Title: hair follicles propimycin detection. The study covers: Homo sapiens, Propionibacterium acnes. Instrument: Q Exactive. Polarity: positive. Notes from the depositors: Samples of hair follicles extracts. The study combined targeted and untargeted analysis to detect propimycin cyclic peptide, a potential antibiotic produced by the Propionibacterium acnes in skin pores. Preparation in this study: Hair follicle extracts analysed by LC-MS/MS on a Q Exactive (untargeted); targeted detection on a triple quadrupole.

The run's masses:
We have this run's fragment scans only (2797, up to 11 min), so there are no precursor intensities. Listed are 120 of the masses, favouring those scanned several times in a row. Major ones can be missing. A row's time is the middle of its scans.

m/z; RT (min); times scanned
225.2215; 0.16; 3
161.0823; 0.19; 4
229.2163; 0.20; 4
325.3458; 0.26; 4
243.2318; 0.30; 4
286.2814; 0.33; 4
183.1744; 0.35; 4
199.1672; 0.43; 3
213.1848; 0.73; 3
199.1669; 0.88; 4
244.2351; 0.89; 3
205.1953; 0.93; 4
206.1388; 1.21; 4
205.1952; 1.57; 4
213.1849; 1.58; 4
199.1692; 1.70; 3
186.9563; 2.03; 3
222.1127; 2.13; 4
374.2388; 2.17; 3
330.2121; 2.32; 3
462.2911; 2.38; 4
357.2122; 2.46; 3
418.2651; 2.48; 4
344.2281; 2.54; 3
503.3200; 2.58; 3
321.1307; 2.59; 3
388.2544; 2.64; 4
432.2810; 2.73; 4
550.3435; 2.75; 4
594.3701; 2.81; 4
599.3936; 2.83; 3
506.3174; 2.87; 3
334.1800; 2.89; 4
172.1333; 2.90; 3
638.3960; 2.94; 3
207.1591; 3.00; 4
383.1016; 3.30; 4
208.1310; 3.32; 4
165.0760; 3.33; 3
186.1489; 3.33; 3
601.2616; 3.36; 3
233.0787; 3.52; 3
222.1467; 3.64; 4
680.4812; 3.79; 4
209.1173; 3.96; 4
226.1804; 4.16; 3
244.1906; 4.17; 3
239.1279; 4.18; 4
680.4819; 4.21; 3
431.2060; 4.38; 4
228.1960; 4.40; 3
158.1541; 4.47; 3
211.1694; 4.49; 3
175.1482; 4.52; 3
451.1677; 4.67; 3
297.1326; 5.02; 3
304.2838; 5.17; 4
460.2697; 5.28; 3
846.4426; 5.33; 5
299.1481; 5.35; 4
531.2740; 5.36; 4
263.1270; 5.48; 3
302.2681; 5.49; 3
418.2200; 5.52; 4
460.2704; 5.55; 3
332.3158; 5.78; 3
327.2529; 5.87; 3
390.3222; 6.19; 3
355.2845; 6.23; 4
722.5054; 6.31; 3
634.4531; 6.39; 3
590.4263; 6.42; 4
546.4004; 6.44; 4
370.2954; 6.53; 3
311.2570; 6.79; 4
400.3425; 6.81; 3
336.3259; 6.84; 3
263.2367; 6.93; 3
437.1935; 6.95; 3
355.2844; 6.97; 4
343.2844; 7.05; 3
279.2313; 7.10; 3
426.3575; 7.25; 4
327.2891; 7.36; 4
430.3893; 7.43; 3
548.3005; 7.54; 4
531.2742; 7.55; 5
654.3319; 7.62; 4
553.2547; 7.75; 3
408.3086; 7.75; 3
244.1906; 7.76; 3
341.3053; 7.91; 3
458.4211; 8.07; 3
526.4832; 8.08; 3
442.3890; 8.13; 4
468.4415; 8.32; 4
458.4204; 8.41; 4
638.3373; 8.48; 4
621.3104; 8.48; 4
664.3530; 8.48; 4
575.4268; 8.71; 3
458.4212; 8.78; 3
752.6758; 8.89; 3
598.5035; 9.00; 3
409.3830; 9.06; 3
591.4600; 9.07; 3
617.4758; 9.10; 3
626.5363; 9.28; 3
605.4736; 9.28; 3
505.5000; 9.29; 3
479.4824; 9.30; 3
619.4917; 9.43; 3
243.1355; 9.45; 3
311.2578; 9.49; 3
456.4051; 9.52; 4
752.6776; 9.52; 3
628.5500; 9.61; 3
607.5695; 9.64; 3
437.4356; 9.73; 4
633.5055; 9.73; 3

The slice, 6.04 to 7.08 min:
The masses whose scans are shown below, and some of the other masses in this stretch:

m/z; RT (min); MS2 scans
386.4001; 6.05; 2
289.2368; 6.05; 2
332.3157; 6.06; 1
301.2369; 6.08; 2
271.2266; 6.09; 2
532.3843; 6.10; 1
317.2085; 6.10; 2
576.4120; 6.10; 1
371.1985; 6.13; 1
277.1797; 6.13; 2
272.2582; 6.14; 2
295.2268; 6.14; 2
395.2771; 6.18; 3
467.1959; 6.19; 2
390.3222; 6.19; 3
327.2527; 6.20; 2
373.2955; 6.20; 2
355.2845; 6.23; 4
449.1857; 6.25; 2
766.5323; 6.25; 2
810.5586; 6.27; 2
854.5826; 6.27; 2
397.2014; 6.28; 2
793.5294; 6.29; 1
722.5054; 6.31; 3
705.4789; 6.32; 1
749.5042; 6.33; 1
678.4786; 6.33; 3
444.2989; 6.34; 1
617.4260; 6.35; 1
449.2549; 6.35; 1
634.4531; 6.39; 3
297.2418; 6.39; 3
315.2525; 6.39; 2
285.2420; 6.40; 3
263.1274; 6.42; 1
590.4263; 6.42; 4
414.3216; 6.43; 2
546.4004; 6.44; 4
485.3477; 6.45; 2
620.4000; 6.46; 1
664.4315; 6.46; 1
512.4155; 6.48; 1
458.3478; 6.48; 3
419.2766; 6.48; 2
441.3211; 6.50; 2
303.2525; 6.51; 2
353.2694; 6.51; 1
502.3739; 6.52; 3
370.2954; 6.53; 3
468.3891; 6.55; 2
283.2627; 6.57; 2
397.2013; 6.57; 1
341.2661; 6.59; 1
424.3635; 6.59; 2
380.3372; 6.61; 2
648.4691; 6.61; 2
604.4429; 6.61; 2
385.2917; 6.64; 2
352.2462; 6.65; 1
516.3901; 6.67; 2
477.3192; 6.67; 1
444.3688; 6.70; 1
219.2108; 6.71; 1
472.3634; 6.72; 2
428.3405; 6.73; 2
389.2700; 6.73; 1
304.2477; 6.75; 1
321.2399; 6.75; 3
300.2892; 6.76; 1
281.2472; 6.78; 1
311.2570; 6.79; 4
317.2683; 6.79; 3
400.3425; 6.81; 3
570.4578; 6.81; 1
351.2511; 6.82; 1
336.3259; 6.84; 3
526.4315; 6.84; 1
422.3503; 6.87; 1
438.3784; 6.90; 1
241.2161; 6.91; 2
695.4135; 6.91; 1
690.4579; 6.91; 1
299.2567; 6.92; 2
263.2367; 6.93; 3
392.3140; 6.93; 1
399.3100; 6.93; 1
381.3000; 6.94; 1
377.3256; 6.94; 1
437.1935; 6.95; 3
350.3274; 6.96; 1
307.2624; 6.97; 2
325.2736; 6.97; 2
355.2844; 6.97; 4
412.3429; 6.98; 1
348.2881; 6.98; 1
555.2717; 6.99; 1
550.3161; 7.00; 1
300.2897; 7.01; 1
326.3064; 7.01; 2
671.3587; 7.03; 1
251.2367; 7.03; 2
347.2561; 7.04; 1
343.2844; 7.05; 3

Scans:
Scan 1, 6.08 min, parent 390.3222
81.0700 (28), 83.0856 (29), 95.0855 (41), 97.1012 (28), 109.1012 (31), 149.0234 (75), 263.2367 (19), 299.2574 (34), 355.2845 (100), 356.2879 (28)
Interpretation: C21H44NO5+; most likely C21H40O5 as [M+NH4]+. No structure assigned. (p = 0.95).
Peaks:
- 355.2845 C21H39O4+ loss of H2O + NH3
- 299.2574 C18H35O3+ loss of C3H9NO2
- 263.2367 C18H31O+
- 109.1012 C8H13+
- 97.1012 C7H13+
- 95.0855 C7H11+
- 83.0856 C6H11+
- 81.0700 C6H9+

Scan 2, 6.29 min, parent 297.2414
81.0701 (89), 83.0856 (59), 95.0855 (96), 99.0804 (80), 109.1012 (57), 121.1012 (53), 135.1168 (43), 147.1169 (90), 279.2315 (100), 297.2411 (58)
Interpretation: Composition C18H33O3+; not identified further. (p = 1.00).
Peaks:
- 297.2411 C18H33O3+ (precursor)
- 279.2315 C18H31O2+ loss of H2O
- 147.1169 C11H15+
- 109.1012 C8H13+
- 99.0804 C6H11O+
- 95.0855 C7H11+
- 83.0856 C6H11+
- 81.0701 C6H9+

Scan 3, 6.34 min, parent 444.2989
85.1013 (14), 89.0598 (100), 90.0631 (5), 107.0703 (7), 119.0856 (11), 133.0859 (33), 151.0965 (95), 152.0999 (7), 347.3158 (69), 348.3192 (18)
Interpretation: [M+NH4]+ of C20H42O7S; probably 2-[2-(2-tetradecoxyethoxy)ethoxy]ethyl hydrogen sulfate, CCCCCCCCCCCCCCOCCOCCOCCOS(=O)(=O)O or a near isomer. (p = 0.72). Likely class: Organic sulfuric acids and derivatives.
Peaks:
- 347.3158 C20H43O4+ loss of H3NO3S
- 151.0965 C6H15O4+
- 133.0859 C6H13O3+
- 119.0856 C9H11+
- 107.0703 C4H11O3+
- 89.0598 C4H9O2+
- 85.1013 C6H13+

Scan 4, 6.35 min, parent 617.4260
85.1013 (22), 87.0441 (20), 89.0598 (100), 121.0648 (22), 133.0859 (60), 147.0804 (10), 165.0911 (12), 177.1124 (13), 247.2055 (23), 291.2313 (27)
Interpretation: Nonoxynol-9, CCCCCCCCCc1ccc(OCCOCCOCCOCCOCCOCCOCCOCCOCCO)cc1 or a close isomer (C33H60O10, [M+H]+). (p = 0.90). Likely class: Phenol ethers.
Ranked candidates for C33H60O10 [M+H]+:
- Nonoxynol-9, CCCCCCCCCc1ccc(OCCOCCOCCOCCOCCOCCOCCOCCOCCO)cc1 0.38
- CCC(C)CC(C)(CC)c1ccc(OCCOCCOCCOCCOCCOCCOCCOCCOCCO)cc1 0.13
- CCC(C)CCC(CC)c1ccc(OCCOCCOCCOCCOCCOCCOCCOCCOCCO)cc1 0.09
- CCCCCCC(C)(C)c1ccc(OCCOCCOCCOCCOCCOCCOCCOCCOCCO)cc1 0.06
- other 0.34
Peaks:
- 291.2313 C19H31O2+
- 247.2055 C17H27O+
- 177.1124 C8H17O4+
- 165.0911 C10H13O2+
- 147.0804 C10H11O+
- 133.0859 C6H13O3+
- 121.0648 C8H9O+
- 89.0598 C4H9O2+
- 87.0441 C4H7O2+
- 85.1013 C6H13+

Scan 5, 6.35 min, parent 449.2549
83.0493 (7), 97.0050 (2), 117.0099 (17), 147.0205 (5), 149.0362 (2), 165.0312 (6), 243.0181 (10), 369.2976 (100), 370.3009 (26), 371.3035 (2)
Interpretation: Appears at about the same time as scan 3, and the two masses fit one molecule, C20H42O7S, as [M+NH4]+ there and [M+Na]+ here. [M+Na]+ of C20H42O7S; probably 2-[2-(2-tetradecoxyethoxy)ethoxy]ethyl hydrogen sulfate, CCCCCCCCCCCCCCOCCOCCOCCOS(=O)(=O)O or a near isomer. (p = 0.77). Likely class: Organic sulfuric acids and derivatives.
Peaks:
- 369.2976 C20H42NaO4+ loss of SO3
- 83.0493 C5H7O+

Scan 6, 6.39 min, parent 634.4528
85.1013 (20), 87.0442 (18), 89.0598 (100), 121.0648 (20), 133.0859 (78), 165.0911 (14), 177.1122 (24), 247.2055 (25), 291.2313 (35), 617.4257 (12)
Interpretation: Elutes with scan 4, and the two masses fit one molecule, C33H60O10, as [M+H]+ there and [M+NH4]+ here. [M+NH4]+ of Nonoxynol-9 (C33H60O10); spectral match. CCCCCCCCCc1ccc(OCCOCCOCCOCCOCCOCCOCCOCCOCCO)cc1.
Peaks:
- 617.4257 C33H61O10+ loss of NH3
- 291.2313 C19H31O2+ (piece *CCOCCOc1ccc(CCCCCCCCC)cc1)
- 247.2055 C17H27O+ (piece *CCOc1ccc(CCCCCCCCC)cc1)
- 177.1122 C8H17O4+ (piece *CCOCCOCCOCCO)
- 165.0911 C10H13O2+
- 133.0859 C6H13O3+ (piece *CCOCCOCCO)
- 121.0648 C8H9O+
- 89.0598 C4H9O2+ (piece *CCOCCO)
- 87.0442 C4H7O2+
- 85.1013 C6H13+ (piece *CCCCCC)

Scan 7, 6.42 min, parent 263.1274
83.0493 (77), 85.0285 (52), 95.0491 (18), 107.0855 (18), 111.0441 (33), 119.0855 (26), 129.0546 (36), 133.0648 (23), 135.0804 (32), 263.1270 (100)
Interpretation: Composition C15H19O4+; not identified further. (p = 0.99).
Peaks:
- 263.1270 C15H19O4+ (precursor)
- 135.0804 C9H11O+
- 133.0648 C9H9O+
- 129.0546 C6H9O3+
- 119.0855 C9H11+
- 111.0441 C6H7O2+
- 107.0855 C8H11+
- 95.0491 C6H7O+
- 85.0285 C4H5O2+
- 83.0493 C5H7O+

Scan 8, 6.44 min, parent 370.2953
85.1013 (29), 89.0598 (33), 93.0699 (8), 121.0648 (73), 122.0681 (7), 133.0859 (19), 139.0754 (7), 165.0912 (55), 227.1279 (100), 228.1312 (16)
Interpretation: C21H40NO4+; most likely C21H36O4 as [M+NH4]+. No structure assigned. (p = 0.99). Likely class: Phenol ethers.
Ranked candidates for C21H36O4 [M+NH4]+:
- CCCCCCC(C)(C)c1ccc(OCCOCCOCCO)cc1 0.29
- other 0.71
Peaks:
- 227.1279 C12H19O4+
- 165.0912 C10H13O2+
- 139.0754 C8H11O2+
- 121.0648 C8H9O+
- 93.0699 C7H9+
- 85.1013 C6H13+

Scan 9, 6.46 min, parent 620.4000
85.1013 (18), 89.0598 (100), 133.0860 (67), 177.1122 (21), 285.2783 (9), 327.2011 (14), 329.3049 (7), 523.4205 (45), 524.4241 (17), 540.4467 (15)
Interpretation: [M+NH4]+ of C28H58O11S; probably CCCCCCCCCCCCCCOCCOCCOCCOCCOCCOCCOCCOS(=O)(=O)O or a near isomer. (p = 0.71). Likely class: Organic sulfuric acids and derivatives.
Peaks:
- 523.4205 C28H59O8+ loss of H3NO3S
- 329.3049 C20H41O3+
- 327.2011 C14H31O8+
- 285.2783 C18H37O2+
- 177.1122 C8H17O4+
- 133.0860 C6H13O3+
- 89.0598 C4H9O2+
- 85.1013 C6H13+

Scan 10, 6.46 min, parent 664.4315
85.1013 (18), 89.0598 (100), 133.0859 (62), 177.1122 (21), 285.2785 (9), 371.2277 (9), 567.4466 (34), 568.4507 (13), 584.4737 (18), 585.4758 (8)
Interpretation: Tentatively CCCCCCCCCCCCCCOCCOCCOCCOCCOCCOCCOCCOCCOS(=O)(=O)O or a related isomer (C30H62O12S, [M+NH4]+). (p = 0.69).
Peaks:
- 567.4466 C30H63O9+ loss of H3NO3S
- 371.2277 C16H35O9+
- 285.2785 C18H37O2+
- 177.1122 C8H17O4+
- 133.0859 C6H13O3+
- 89.0598 C4H9O2+
- 85.1013 C6H13+

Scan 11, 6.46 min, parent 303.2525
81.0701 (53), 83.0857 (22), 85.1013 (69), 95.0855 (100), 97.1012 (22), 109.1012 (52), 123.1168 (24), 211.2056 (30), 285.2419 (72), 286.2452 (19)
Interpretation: [M+H]+ of C17H34O4. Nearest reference: MG 14:0; the fit is partial.
Peaks:
- 285.2419 C17H33O3+ loss of H2O
- 211.2056 C14H27O+ loss of C3H8O3
- 109.1012 C8H13+
- 97.1012 C7H13+
- 95.0855 C7H11+
- 85.1013 C6H13+
- 83.0857 C6H11+
- 81.0701 C6H9+

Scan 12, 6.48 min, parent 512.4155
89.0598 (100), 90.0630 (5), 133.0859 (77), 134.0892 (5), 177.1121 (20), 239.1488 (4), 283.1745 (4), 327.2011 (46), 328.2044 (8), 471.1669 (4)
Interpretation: C26H58NO8+; most likely C26H54O8 as [M+NH4]+. No structure assigned. (p = 0.95). Likely class: Organooxygen compounds.
Peaks:
- 327.2011 C14H31O8+
- 177.1121 C8H17O4+
- 133.0859 C6H13O3+
- 89.0598 C4H9O2+

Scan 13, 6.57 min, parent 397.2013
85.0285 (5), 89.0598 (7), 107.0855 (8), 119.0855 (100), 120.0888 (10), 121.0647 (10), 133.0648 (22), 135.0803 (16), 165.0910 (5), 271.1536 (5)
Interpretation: Composition C24H29O5+; not identified further. (p = 0.96).
Ranked candidates for C24H30O6 [M+H-H2O]+:
- Dimethyldibenzylidene sorbitol, Cc1ccc(C2OC3COC(c4ccc(C)c(C)c4)OC3C(C(O)CO)O2)cc1C 0.21
- Cc1ccc(C)c(C2OC3COC(c4cc(C)ccc4C)OC3C(C(O)CO)O2)c1 0.07
- other 0.72
Peaks:
- 271.1536 C14H23O5+
- 165.0910 C10H13O2+
- 135.0803 C9H11O+
- 133.0648 C9H9O+
- 121.0647 C8H9O+
- 119.0855 C9H11+
- 107.0855 C8H11+
- 85.0285 C4H5O2+

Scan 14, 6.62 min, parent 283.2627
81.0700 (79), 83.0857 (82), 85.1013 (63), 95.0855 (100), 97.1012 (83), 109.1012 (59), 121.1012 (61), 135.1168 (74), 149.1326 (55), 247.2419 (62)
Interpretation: Level 3: C18H34O2 | [M+H]+ | FA 18:1 or isomer.
Peaks:
- 247.2419 C18H31+ loss of 2 H2O
- 149.1326 C11H17+
- 109.1012 C8H13+
- 97.1012 C7H13+
- 95.0855 C7H11+

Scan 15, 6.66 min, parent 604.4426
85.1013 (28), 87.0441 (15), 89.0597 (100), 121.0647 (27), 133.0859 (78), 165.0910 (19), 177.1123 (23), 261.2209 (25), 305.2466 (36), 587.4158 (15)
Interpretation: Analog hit: Nonoxynol-9 | CCCCCCCCCc1ccc(OCCOCCOCCOCCOCCOCCOCCOCCOCCO)cc1 | [M+NH4]+ | delta -30.0106 | -CH2O. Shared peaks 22, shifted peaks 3. Formula C32H58O9, [M+NH4]+. The formula is firmer than the structure.
Peaks:
- 587.4158 C32H59O9+ loss of NH3
- 305.2466 C20H33O2+
- 261.2209 C18H29O+
- 165.0910 C10H13O2+
- 121.0647 C8H9O+
- 87.0441 C4H7O2+
- 85.1013 C6H13+

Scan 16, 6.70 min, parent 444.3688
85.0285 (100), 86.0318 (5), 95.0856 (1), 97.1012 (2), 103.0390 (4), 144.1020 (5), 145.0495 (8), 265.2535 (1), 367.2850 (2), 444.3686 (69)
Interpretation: Lipid: CAR 18:0;O (C25H49NO5, [M+H]+).
Peaks:
- 444.3686 C25H50NO5+ (precursor)
- 145.0495 C6H9O4+
- 144.1020 C7H14NO2+
- 85.0285 C4H5O2+

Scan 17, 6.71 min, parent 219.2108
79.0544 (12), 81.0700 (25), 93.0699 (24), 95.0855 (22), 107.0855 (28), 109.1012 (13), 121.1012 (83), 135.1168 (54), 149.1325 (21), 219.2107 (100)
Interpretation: Composition C16H27+; not identified further. Possibly formed in the source. (p = 1.00).
Peaks:
- 219.2107 C16H27+ (precursor)
- 149.1325 C11H17+ loss of C5H10
- 109.1012 C8H13+
- 107.0855 C8H11+
- 95.0855 C7H11+
- 93.0699 C7H9+
- 81.0700 C6H9+
- 79.0544 C6H7+

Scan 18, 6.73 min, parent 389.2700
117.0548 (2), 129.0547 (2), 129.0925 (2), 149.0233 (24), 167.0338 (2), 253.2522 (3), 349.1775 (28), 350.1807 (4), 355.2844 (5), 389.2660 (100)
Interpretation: Fragments with one fitting formula: 117.0548 C5H9O3+.

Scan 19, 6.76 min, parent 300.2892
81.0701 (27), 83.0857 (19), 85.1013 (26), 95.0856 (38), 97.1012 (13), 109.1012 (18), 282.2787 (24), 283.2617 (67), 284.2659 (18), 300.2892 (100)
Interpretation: Composition C18H38NO2+; not identified further. (p = 1.00).
Peaks:
- 300.2892 C18H38NO2+ (precursor)
- 283.2617 C18H35O2+ loss of NH3
- 282.2787 C18H36NO+ loss of H2O
- 109.1012 C8H13+
- 97.1012 C7H13+
- 95.0856 C7H11+
- 85.1013 C6H13+
- 83.0857 C6H11+
- 81.0701 C6H9+

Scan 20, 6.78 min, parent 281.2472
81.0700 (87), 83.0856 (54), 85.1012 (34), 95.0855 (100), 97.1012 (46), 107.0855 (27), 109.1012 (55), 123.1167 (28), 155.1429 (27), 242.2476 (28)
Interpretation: Composition C18H33O2+; not identified further. (p = 1.00). Likely class: Fatty Acyls.
Peaks:
- 155.1429 C10H19O+
- 109.1012 C8H13+
- 107.0855 C8H11+
- 97.1012 C7H13+
- 95.0855 C7H11+
- 85.1012 C6H13+
- 83.0856 C6H11+
- 81.0700 C6H9+

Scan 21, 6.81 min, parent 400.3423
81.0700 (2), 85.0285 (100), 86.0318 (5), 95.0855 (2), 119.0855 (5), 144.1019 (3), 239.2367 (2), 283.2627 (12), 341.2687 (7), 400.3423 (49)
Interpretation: CAR 16:0, C23H45NO4, [M+H]+ (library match). Compound class: acylcarnitine.
Peaks:
- 400.3423 C23H46NO4+ (precursor)
- 341.2687 C20H37O4+ loss of C3H9N
- 239.2367 C16H31O+
- 144.1019 C7H14NO2+
- 95.0855 C7H11+
- 85.0285 C4H5O2+

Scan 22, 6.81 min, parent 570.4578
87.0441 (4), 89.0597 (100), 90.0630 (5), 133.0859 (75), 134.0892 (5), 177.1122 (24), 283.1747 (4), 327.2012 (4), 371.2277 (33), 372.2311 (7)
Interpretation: C29H64NO9+; most likely C29H60O9 as [M+NH4]+. No structure assigned. (p = 0.96). Likely class: Organooxygen compounds.
Ranked candidates for C29H60O9 [M+NH4]+:
- CCCCCCCCCCCC(C)OCCOCCOCCOCCOCCOCCOCCOCCO 0.26
- CCCCCCCCCCCCCOCCOCCOCCOCCOCCOCCOCCOCCO 0.14
- CCCCCCCCCCC(CC)OCCOCCOCCOCCOCCOCCOCCOCCO (in silico) 0.04
- CCCCCCC(CCCCCC)OCCOCCOCCOCCOCCOCCOCCOCCO (in silico) 0.03
- other 0.53
Peaks:
- 371.2277 C16H35O9+
- 283.1747 C12H27O7+
- 177.1122 C8H17O4+
- 133.0859 C6H13O3+
- 89.0597 C4H9O2+
- 87.0441 C4H7O2+

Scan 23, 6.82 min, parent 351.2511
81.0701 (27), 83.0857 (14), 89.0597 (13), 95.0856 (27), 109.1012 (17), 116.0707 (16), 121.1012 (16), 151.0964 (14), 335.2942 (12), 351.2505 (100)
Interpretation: Lipid MG 16:1 (C19H36O4, [M+Na]+); chains and positions are not fixed. This ion alone may not settle the call. (p = 0.91).
Peaks:
- 351.2505 C19H36NaO4+ (precursor)
- 151.0964 C6H15O4+
- 109.1012 C8H13+
- 95.0856 C7H11+
- 83.0857 C6H11+
- 81.0701 C6H9+

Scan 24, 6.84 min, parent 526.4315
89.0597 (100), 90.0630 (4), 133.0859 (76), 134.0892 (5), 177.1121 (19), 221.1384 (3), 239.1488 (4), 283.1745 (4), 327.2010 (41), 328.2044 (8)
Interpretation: C27H60NO8+; most likely C27H56O8 as [M+NH4]+. No structure assigned. (p = 0.99).
Ranked candidates for C27H56O8 [M+NH4]+:
- CCCCCCCCCCCCCOCCOCCOCCOCCOCCOCCOCCO 0.19
- CCCCCCCCCCCC(C)OCCOCCOCCOCCOCCOCCOCCO (in silico) 0.10
- other 0.71
Peaks:
- 327.2010 C14H31O8+

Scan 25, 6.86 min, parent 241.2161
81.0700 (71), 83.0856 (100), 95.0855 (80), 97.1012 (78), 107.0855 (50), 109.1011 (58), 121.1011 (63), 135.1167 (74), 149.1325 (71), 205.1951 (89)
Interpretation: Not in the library, but it fragments like Lactobacillic acid (CCCCCCC1CC1CCCCCCCCCC(=O)O) offset by -56.0626 = -C4H8. 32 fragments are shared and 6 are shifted. Formula C15H28O2, [M+H]+.
Peaks:
- 205.1951 C15H25+ loss of 2 H2O
- 109.1011 C8H13+
- 107.0855 C8H11+
- 97.1012 C7H13+
- 95.0855 C7H11+
- 83.0856 C6H11+
- 81.0700 C6H9+

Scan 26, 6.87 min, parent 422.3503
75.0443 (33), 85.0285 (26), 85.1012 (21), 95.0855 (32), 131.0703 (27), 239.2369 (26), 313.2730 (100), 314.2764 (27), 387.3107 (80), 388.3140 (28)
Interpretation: C22H48NO6+; most likely C22H44O6 as [M+NH4]+. No structure assigned. (p = 0.96).
Ranked candidates for C22H44O6 [M+NH4]+:
- [3-(2,3-dihydroxypropoxy)-2-hydroxypropyl] hexadecanoate, CCCCCCCCCCCCCCCC(=O)OCC(O)COCC(O)CO 0.44
- CC(C)CCCCCCCCCCCCC(=O)OCC(O)COCC(O)CO 0.05
- [2-(2,3-dihydroxypropoxy)-3-hydroxypropyl] hexadecanoate, CCCCCCCCCCCCCCCC(=O)OCC(CO)OCC(O)CO 0.04
- CCCCCCCCCCCCCCCC(=O)OC(CO)COCC(O)CO (in silico) 0.03
- other 0.44
Peaks:
- 387.3107 C22H43O5+ loss of H2O + NH3
- 313.2730 C19H37O3+
- 131.0703 C6H11O3+
- 95.0855 C7H11+
- 85.1012 C6H13+
- 85.0285 C4H5O2+
- 75.0443 C3H7O2+

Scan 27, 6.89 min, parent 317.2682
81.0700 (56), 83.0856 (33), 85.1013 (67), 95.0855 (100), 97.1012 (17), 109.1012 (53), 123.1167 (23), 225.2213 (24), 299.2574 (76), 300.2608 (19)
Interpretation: Lipid MG 15:0 (C18H36O4, [M+H]+); chains and positions are not fixed. (p = 0.95).
Peaks:
- 299.2574 C18H35O3+ loss of H2O
- 225.2213 C15H29O+ loss of C3H8O3
- 109.1012 C8H13+
- 97.1012 C7H13+
- 95.0855 C7H11+
- 85.1013 C6H13+
- 83.0856 C6H11+
- 81.0700 C6H9+

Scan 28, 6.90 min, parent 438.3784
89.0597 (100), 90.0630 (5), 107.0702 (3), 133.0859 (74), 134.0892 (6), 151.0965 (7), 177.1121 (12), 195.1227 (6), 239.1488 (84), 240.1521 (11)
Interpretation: C23H52NO6+; most likely C23H48O6 as [M+NH4]+. No structure assigned. (p = 0.90). Likely class: Organooxygen compounds.
Ranked candidates for C23H48O6 [M+NH4]+:
- 2-[2-[2-[2-(2-tridecoxyethoxy)ethoxy]ethoxy]ethoxy]ethanol, CCCCCCCCCCCCCOCCOCCOCCOCCOCCO 0.13
- CCCCCCCCCCCC(C)OCCOCCOCCOCCOCCO (in silico) 0.08
- CCCCCCCC(CCCCC)OCCOCCOCCOCCOCCO 0.03
- other 0.76
Peaks:
- 239.1488 C10H23O6+
- 195.1227 C8H19O5+
- 151.0965 C6H15O4+

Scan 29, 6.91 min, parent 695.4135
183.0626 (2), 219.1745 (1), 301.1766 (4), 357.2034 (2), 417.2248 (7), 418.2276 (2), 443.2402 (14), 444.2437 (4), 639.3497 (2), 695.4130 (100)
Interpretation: C39H60NaO9+; most likely C39H60O9 as [M+Na]+. No structure assigned. (p = 0.95). Likely class: Benzene and substituted derivatives.
Peaks:
- 695.4130 C39H60NaO9+ (precursor)
- 639.3497 C35H52NaO9+ loss of C4H8
- 443.2402 C24H36NaO6+
- 417.2248 C22H34NaO6+
- 357.2034 C20H30NaO4+
- 301.1766 C17H26NaO3+
- 219.1745 C15H23O+
- 183.0626 C7H12NaO4+

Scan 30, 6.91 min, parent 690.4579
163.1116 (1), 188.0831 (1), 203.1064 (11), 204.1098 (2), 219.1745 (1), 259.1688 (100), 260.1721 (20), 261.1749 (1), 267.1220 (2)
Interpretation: Comes out with scan 29, and together they fit one molecule, C39H60O9, as [M+Na]+ there and [M+NH4]+ here. The ion is then C39H64NO9+.
Peaks:
- 259.1688 C17H23O2+
- 203.1064 C13H15O2+

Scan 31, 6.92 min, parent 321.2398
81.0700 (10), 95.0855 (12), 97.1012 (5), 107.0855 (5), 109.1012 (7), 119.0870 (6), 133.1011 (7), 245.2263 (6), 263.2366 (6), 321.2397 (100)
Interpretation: Fragments with one fitting formula: 109.1012 C8H13+, 107.0855 C8H11+, 97.1012 C7H13+, 95.0855 C7H11+, 81.0700 C6H9+.

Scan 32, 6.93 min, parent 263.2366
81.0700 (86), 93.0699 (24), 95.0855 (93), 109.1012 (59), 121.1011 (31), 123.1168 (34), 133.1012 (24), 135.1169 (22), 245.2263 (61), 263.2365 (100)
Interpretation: Composition C18H31O+; not identified further. (p = 1.00). Likely class: Fatty Acyls.
Peaks:
- 263.2365 C18H31O+ (precursor)
- 245.2263 C18H29+ loss of H2O
- 133.1012 C10H13+
- 109.1012 C8H13+
- 95.0855 C7H11+
- 93.0699 C7H9+
- 81.0700 C6H9+

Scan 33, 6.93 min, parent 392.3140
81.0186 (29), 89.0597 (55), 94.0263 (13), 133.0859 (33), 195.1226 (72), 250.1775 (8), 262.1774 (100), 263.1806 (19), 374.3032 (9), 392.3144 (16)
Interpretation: Best ion formula, uncertain: C22H43NNaO3+. (p = 0.51).
Peaks:
- 392.3144 C22H43NNaO3+ (precursor)
- 374.3032 C22H41NNaO2+ loss of H2O
- 262.1774 C14H25NNaO2+
- 250.1775 C13H25NNaO2+
- 94.0263 C3H5NNaO+

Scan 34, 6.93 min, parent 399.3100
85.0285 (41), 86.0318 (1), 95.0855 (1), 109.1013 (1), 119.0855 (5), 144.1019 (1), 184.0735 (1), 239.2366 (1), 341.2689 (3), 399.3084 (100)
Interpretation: Best ion formula, uncertain: C23H43O5+. This ion alone may not settle the call. (p = 0.85).
Peaks:
- 399.3084 C23H43O5+ (precursor)
- 341.2689 C20H37O4+ loss of C3H6O
- 119.0855 C9H11+
- 85.0285 C4H5O2+

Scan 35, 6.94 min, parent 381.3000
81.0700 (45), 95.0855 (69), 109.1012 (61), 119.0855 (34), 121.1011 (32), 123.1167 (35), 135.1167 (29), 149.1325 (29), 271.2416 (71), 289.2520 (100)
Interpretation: C23H41O4+; most likely C23H40O4 as [M+H]+. No structure assigned. (p = 0.93). Likely class: Glycerolipids.
Peaks:
- 289.2520 C20H33O+ loss of C3H8O3
- 271.2416 C20H31+
- 149.1325 C11H17+
- 119.0855 C9H11+
- 109.1012 C8H13+
- 95.0855 C7H11+
- 81.0700 C6H9+

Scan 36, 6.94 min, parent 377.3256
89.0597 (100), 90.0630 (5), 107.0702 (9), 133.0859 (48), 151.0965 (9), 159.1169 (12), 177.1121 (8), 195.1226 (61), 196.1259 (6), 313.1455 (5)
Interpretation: Tentatively 2-[2-[2-(2-tridecoxyethoxy)ethoxy]ethoxy]ethanol, CCCCCCCCCCCCCOCCOCCOCCOCCO or a related isomer (C21H44O5, [M+H]+). (p = 0.60). Likely class: Organooxygen compounds.
Peaks:
- 195.1226 C8H19O5+
- 159.1169 C12H15+
- 151.0965 C6H15O4+
- 107.0702 C4H11O3+

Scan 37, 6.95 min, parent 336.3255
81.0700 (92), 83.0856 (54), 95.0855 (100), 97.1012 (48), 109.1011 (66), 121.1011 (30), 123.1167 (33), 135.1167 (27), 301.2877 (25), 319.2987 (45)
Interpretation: C22H42NO+; most likely C22H41NO as [M+H]+. No structure assigned. (p = 0.95).
Peaks:
- 319.2987 C22H39O+ loss of NH3
- 301.2877 C22H37+ loss of H2O + NH3
- 109.1011 C8H13+
- 97.1012 C7H13+
- 95.0855 C7H11+
- 83.0856 C6H11+
- 81.0700 C6H9+

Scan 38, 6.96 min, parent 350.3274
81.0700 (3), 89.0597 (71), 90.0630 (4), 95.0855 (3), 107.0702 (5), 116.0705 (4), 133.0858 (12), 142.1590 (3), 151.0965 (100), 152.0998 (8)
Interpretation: C19H44NO4+; most likely C19H40O4 as [M+NH4]+. No structure assigned. (p = 0.94). Likely class: Organooxygen compounds.
Ranked candidates for C19H40O4 [M+NH4]+:
- 2-[2-(2-tridecoxyethoxy)ethoxy]ethanol, CCCCCCCCCCCCCOCCOCCOCCO 0.50
- 2-[2-(2-tridecan-2-yloxyethoxy)ethoxy]ethanol, CCCCCCCCCCCC(C)OCCOCCOCCO 0.09
- other 0.41
Peaks:
- 151.0965 C6H15O4+
- 107.0702 C4H11O3+

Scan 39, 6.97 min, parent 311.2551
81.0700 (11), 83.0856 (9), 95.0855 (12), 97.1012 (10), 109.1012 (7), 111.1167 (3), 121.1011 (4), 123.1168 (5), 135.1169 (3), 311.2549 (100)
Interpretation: C17H36NaO3+; most likely C17H36O3 as [M+Na]+. No structure assigned. This ion alone may not settle the call. (p = 0.78).
Peaks:
- 311.2549 C17H36NaO3+ (precursor)
- 111.1167 C8H15+
- 109.1012 C8H13+
- 97.1012 C7H13+
- 95.0855 C7H11+
- 83.0856 C6H11+
- 81.0700 C6H9+

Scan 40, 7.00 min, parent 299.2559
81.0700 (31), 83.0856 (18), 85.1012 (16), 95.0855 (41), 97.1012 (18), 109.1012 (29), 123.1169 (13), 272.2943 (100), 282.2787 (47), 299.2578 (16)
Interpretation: Composition C18H35O3+; not identified further. (p = 0.99).
Peaks:
- 299.2578 C18H35O3+ (precursor)
- 109.1012 C8H13+
- 97.1012 C7H13+
- 95.0855 C7H11+
- 85.1012 C6H13+
- 83.0856 C6H11+
- 81.0700 C6H9+

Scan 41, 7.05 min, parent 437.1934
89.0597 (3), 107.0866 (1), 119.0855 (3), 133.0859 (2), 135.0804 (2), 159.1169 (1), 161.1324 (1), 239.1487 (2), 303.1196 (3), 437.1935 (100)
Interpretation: Best ion formula, uncertain: C24H30NaO6+. This ion alone may not settle the call. (p = 0.80).
Peaks:
- 437.1935 C24H30NaO6+ (precursor)
- 303.1196 C15H20NaO5+
- 239.1487 C10H23O6+
- 161.1324 C12H17+
- 159.1169 C12H15+
- 135.0804 C9H11O+
- 119.0855 C9H11+

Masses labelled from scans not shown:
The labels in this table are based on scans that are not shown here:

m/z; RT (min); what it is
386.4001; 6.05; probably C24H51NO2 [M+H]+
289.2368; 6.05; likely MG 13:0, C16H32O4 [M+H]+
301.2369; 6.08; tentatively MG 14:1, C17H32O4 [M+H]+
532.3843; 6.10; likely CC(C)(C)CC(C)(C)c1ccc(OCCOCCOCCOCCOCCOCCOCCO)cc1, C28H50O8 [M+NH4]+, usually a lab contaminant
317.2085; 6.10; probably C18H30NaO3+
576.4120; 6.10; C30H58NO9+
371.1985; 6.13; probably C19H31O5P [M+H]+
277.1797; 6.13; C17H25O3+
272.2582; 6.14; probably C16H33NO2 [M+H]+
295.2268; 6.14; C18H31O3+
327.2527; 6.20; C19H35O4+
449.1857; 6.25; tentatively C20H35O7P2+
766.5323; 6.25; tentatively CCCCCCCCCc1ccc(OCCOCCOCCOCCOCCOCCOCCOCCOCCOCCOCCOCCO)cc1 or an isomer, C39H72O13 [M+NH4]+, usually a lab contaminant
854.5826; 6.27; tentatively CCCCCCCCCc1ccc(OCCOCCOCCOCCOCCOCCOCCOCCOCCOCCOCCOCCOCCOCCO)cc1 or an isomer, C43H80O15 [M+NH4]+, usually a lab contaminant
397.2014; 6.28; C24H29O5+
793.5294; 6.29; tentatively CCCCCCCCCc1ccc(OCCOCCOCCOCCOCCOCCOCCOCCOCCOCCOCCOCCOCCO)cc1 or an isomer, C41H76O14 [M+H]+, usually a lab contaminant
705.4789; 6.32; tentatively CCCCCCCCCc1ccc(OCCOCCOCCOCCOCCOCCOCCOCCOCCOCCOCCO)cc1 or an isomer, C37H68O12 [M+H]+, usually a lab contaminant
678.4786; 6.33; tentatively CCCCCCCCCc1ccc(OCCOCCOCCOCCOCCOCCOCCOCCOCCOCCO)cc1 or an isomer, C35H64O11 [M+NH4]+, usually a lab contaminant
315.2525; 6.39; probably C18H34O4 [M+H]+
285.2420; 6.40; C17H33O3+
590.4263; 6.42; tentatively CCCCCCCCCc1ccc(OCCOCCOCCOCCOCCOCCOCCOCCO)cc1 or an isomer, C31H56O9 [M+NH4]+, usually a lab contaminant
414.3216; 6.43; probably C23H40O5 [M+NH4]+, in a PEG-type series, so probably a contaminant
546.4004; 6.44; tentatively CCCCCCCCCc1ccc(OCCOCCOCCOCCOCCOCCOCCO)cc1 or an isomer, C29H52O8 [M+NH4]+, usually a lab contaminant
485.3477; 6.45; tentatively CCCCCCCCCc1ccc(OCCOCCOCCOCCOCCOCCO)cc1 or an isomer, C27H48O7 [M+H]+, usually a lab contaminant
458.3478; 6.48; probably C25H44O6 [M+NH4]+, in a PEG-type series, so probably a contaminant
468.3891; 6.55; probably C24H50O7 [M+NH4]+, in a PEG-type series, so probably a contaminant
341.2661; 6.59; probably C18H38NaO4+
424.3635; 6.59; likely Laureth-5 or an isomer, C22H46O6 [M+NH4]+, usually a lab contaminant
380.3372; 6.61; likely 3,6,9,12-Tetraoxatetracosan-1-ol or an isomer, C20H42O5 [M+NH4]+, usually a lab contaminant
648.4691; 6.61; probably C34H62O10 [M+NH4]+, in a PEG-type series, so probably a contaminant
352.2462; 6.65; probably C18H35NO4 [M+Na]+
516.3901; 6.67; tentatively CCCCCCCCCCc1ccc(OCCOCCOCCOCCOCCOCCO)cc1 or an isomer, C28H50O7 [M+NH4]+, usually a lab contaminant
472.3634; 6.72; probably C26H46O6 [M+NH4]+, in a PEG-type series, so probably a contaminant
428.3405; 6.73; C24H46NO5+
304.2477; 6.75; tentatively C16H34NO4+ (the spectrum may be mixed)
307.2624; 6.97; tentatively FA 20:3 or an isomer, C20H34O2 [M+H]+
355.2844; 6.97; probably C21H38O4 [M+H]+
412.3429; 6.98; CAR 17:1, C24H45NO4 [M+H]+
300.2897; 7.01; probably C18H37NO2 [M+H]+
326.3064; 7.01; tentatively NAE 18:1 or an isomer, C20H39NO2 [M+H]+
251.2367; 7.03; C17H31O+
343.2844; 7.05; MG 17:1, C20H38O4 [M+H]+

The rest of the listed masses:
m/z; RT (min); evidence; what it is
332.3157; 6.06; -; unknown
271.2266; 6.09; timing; probably [M+H-H2O]+ of the molecule that gives 289.2368 (likely MG 13:0)
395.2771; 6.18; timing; probably [M+Na]+ of the molecule that gives 390.3222 (C21H40O5)
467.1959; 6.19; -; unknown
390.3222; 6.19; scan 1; probably C21H40O5 [M+NH4]+
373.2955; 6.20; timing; probably [M+H]+ of the molecule that gives 390.3222 (C21H40O5)
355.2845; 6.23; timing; probably [M+H-H2O]+ of the molecule that gives 390.3222 (C21H40O5)
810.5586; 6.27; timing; probably [M+NH4]+ of the molecule that gives 793.5294 (C41H76O14), usually a lab contaminant
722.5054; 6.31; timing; probably [M+NH4]+ of the molecule that gives 705.4789 (C37H68O12), usually a lab contaminant
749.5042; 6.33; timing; probably [M+H]+ of the molecule that gives 766.5323 (C39H72O13), usually a lab contaminant
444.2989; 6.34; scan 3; likely 2-[2-(2-tetradecoxyethoxy)ethoxy]ethyl hydrogen sulfate or an isomer, C20H42O7S [M+NH4]+, usually a lab contaminant
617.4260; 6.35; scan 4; Nonoxynol-9 or an isomer, C33H60O10 [M+H]+, usually a lab contaminant
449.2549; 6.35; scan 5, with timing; probably [M+Na]+ of the molecule that gives 444.2989 (C20H42O7S), usually a lab contaminant
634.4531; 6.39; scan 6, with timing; probably [M+NH4]+ of the molecule that gives 617.4260 (Nonoxynol-9 or an isomer), usually a lab contaminant
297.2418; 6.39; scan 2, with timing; probably [M+H-H2O]+ of the molecule that gives 315.2525 (C18H34O4)
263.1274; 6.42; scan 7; C15H19O4+
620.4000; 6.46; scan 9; likely CCCCCCCCCCCCCCOCCOCCOCCOCCOCCOCCOCCOS(=O)(=O)O or an isomer, C28H58O11S [M+NH4]+, usually a lab contaminant
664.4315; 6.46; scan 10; tentatively CCCCCCCCCCCCCCOCCOCCOCCOCCOCCOCCOCCOCCOS(=O)(=O)O or an isomer, C30H62O12S [M+NH4]+, usually a lab contaminant
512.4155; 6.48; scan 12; probably C26H54O8 [M+NH4]+, in a PEG-type series, so probably a contaminant
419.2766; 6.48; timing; probably [M+Na]+ of the molecule that gives 414.3216 (C23H40O5), in a PEG-type series, so probably a contaminant
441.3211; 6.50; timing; probably [M+H]+ of the molecule that gives 458.3478 (C25H44O6), in a PEG-type series, so probably a contaminant
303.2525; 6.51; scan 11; tentatively MG 14:0 or an isomer, C17H34O4 [M+H]+
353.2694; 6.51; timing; probably [M+H]+ of the molecule that gives 370.2954 (C21H36O4), in a PEG-type series, so probably a contaminant
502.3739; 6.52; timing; probably [M+NH4]+ of the molecule that gives 485.3477 (tentatively CCCCCCCCCc1ccc(OCCOCCOCCOCCOCCOCCO)cc1 or an isomer), usually a lab contaminant
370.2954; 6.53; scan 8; probably C21H36O4 [M+NH4]+, in a PEG-type series, so probably a contaminant
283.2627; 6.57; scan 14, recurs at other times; tentatively FA 18:1 or an isomer, C18H34O2 [M+H]+ (perhaps background, or a peak's tail)
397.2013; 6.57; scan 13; C24H29O5+
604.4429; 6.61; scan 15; probably C32H58O9 [M+NH4]+, in a PEG-type series, so probably a contaminant
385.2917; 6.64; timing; probably [M+Na]+ of the molecule that gives 380.3372 (likely 3,6,9,12-Tetraoxatetracosan-1-ol or an isomer), usually a lab contaminant
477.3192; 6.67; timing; probably [M+Na]+ of the molecule that gives 472.3634 (C26H46O6), in a PEG-type series, so probably a contaminant
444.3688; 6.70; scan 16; CAR 18:0;O, C25H49NO5 [M+H]+
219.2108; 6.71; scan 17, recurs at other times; C16H27+ (perhaps background, or a peak's tail)
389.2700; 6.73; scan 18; unknown
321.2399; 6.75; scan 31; unknown
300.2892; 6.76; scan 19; C18H38NO2+
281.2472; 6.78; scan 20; C18H33O2+
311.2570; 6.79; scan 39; probably C17H36O3 [M+Na]+
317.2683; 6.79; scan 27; MG 15:0, C18H36O4 [M+H]+
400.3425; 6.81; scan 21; putatively CAR 16:0, C23H45NO4 [M+H]+
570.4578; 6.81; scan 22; probably C29H60O9 [M+NH4]+
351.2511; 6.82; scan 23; likely MG 16:1, C19H36O4 [M+Na]+
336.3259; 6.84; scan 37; probably C22H41NO [M+H]+
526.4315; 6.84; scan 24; probably C27H56O8 [M+NH4]+
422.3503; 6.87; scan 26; probably C22H44O6 [M+NH4]+
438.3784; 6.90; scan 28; probably C23H48O6 [M+NH4]+
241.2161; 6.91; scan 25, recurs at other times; probably C15H28O2 [M+H]+ (perhaps background, or a peak's tail)
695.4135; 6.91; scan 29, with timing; probably [M+Na]+ of the molecule that gives 690.4579 (C39H60O9)
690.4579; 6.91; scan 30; probably C39H60O9 [M+NH4]+
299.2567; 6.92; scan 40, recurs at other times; C18H35O3+ (perhaps background, or a peak's tail)
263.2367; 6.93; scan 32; C18H31O+
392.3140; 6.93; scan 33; tentatively C22H43NNaO3+
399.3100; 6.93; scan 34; tentatively C23H43O5+
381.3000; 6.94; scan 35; probably C23H40O4 [M+H]+
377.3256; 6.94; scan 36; tentatively 2-[2-[2-(2-tridecoxyethoxy)ethoxy]ethoxy]ethanol or an isomer, C21H44O5 [M+H]+, usually a lab contaminant
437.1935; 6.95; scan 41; tentatively C24H30NaO6+
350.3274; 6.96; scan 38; probably C19H40O4 [M+NH4]+
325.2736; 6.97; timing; probably [M+H-H2O]+ of the molecule that gives 343.2844 (MG 17:1)
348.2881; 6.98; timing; probably [M+Na]+ of the molecule that gives 326.3064 (tentatively NAE 18:1 or an isomer)
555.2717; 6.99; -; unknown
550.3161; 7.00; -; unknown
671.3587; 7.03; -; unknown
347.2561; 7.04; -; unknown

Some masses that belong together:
- At 6.05 min, 2 masses probably come from one molecule, likely MG 13:0 (C16H32O4): 289.2368 [M+H]+ and 271.2266 [M+H-H2O]+.
- At 6.19 min, 4 masses probably come from one molecule, C21H40O5: 390.3222 [M+NH4]+, 373.2955 [M+H]+, 395.2771 [M+Na]+ and 355.2845 [M+H-H2O]+.
- At 6.25 min, 2 masses probably come from one molecule, tentatively CCCCCCCCCc1ccc(OCCOCCOCCOCCOCCOCCOCCOCCOCCOCCOCCOCCO)cc1 or an isomer (C39H72O13), usually a lab contaminant: 766.5323 [M+NH4]+ and 749.5042 [M+H]+.
- At 6.29 min, 2 masses probably come from one molecule, tentatively CCCCCCCCCc1ccc(OCCOCCOCCOCCOCCOCCOCCOCCOCCOCCOCCOCCOCCO)cc1 or an isomer (C41H76O14), usually a lab contaminant: 793.5294 [M+H]+ and 810.5586 [M+NH4]+.
- At 6.32 min, 2 masses probably come from one molecule, tentatively CCCCCCCCCc1ccc(OCCOCCOCCOCCOCCOCCOCCOCCOCCOCCOCCO)cc1 or an isomer (C37H68O12), usually a lab contaminant: 705.4789 [M+H]+ and 722.5054 [M+NH4]+.
- At 6.34 min, 2 masses probably come from one molecule, likely 2-[2-(2-tetradecoxyethoxy)ethoxy]ethyl hydrogen sulfate or an isomer (C20H42O7S), usually a lab contaminant: 444.2989 [M+NH4]+ and 449.2549 [M+Na]+.
- At 6.35 min, 2 masses probably come from one molecule, Nonoxynol-9 or an isomer (C33H60O10), usually a lab contaminant: 617.4260 [M+H]+ and 634.4531 [M+NH4]+.
- At 6.39 min, 2 masses probably come from one molecule, C18H34O4: 315.2525 [M+H]+ and 297.2418 [M+H-H2O]+.
- At 6.43 min, 2 masses probably come from one molecule, C23H40O5, in a PEG-type series, so probably a contaminant: 414.3216 [M+NH4]+ and 419.2766 [M+Na]+.
- At 6.45 min, 2 masses probably come from one molecule, tentatively CCCCCCCCCc1ccc(OCCOCCOCCOCCOCCOCCO)cc1 or an isomer (C27H48O7), usually a lab contaminant: 485.3477 [M+H]+ and 502.3739 [M+NH4]+.
- At 6.48 min, 2 masses probably come from one molecule, C25H44O6, in a PEG-type series, so probably a contaminant: 458.3478 [M+NH4]+ and 441.3211 [M+H]+.
- At 6.53 min, 2 masses probably come from one molecule, C21H36O4, in a PEG-type series, so probably a contaminant: 370.2954 [M+NH4]+ and 353.2694 [M+H]+.
- At 6.61 min, 2 masses probably come from one molecule, likely 3,6,9,12-Tetraoxatetracosan-1-ol or an isomer (C20H42O5), usually a lab contaminant: 380.3372 [M+NH4]+ and 385.2917 [M+Na]+.
- At 6.72 min, 2 masses probably come from one molecule, C26H46O6, in a PEG-type series, so probably a contaminant: 472.3634 [M+NH4]+ and 477.3192 [M+Na]+.
- At 6.91 min, 2 masses probably come from one molecule, C39H60O9: 690.4579 [M+NH4]+ and 695.4135 [M+Na]+.
- At 7.01 min, 2 masses probably come from one molecule, tentatively NAE 18:1 or an isomer (C20H39NO2): 326.3064 [M+H]+ and 348.2881 [M+Na]+.
- At 7.05 min, 2 masses probably come from one molecule, MG 17:1 (C20H38O4): 343.2844 [M+H]+ and 325.2736 [M+H-H2O]+.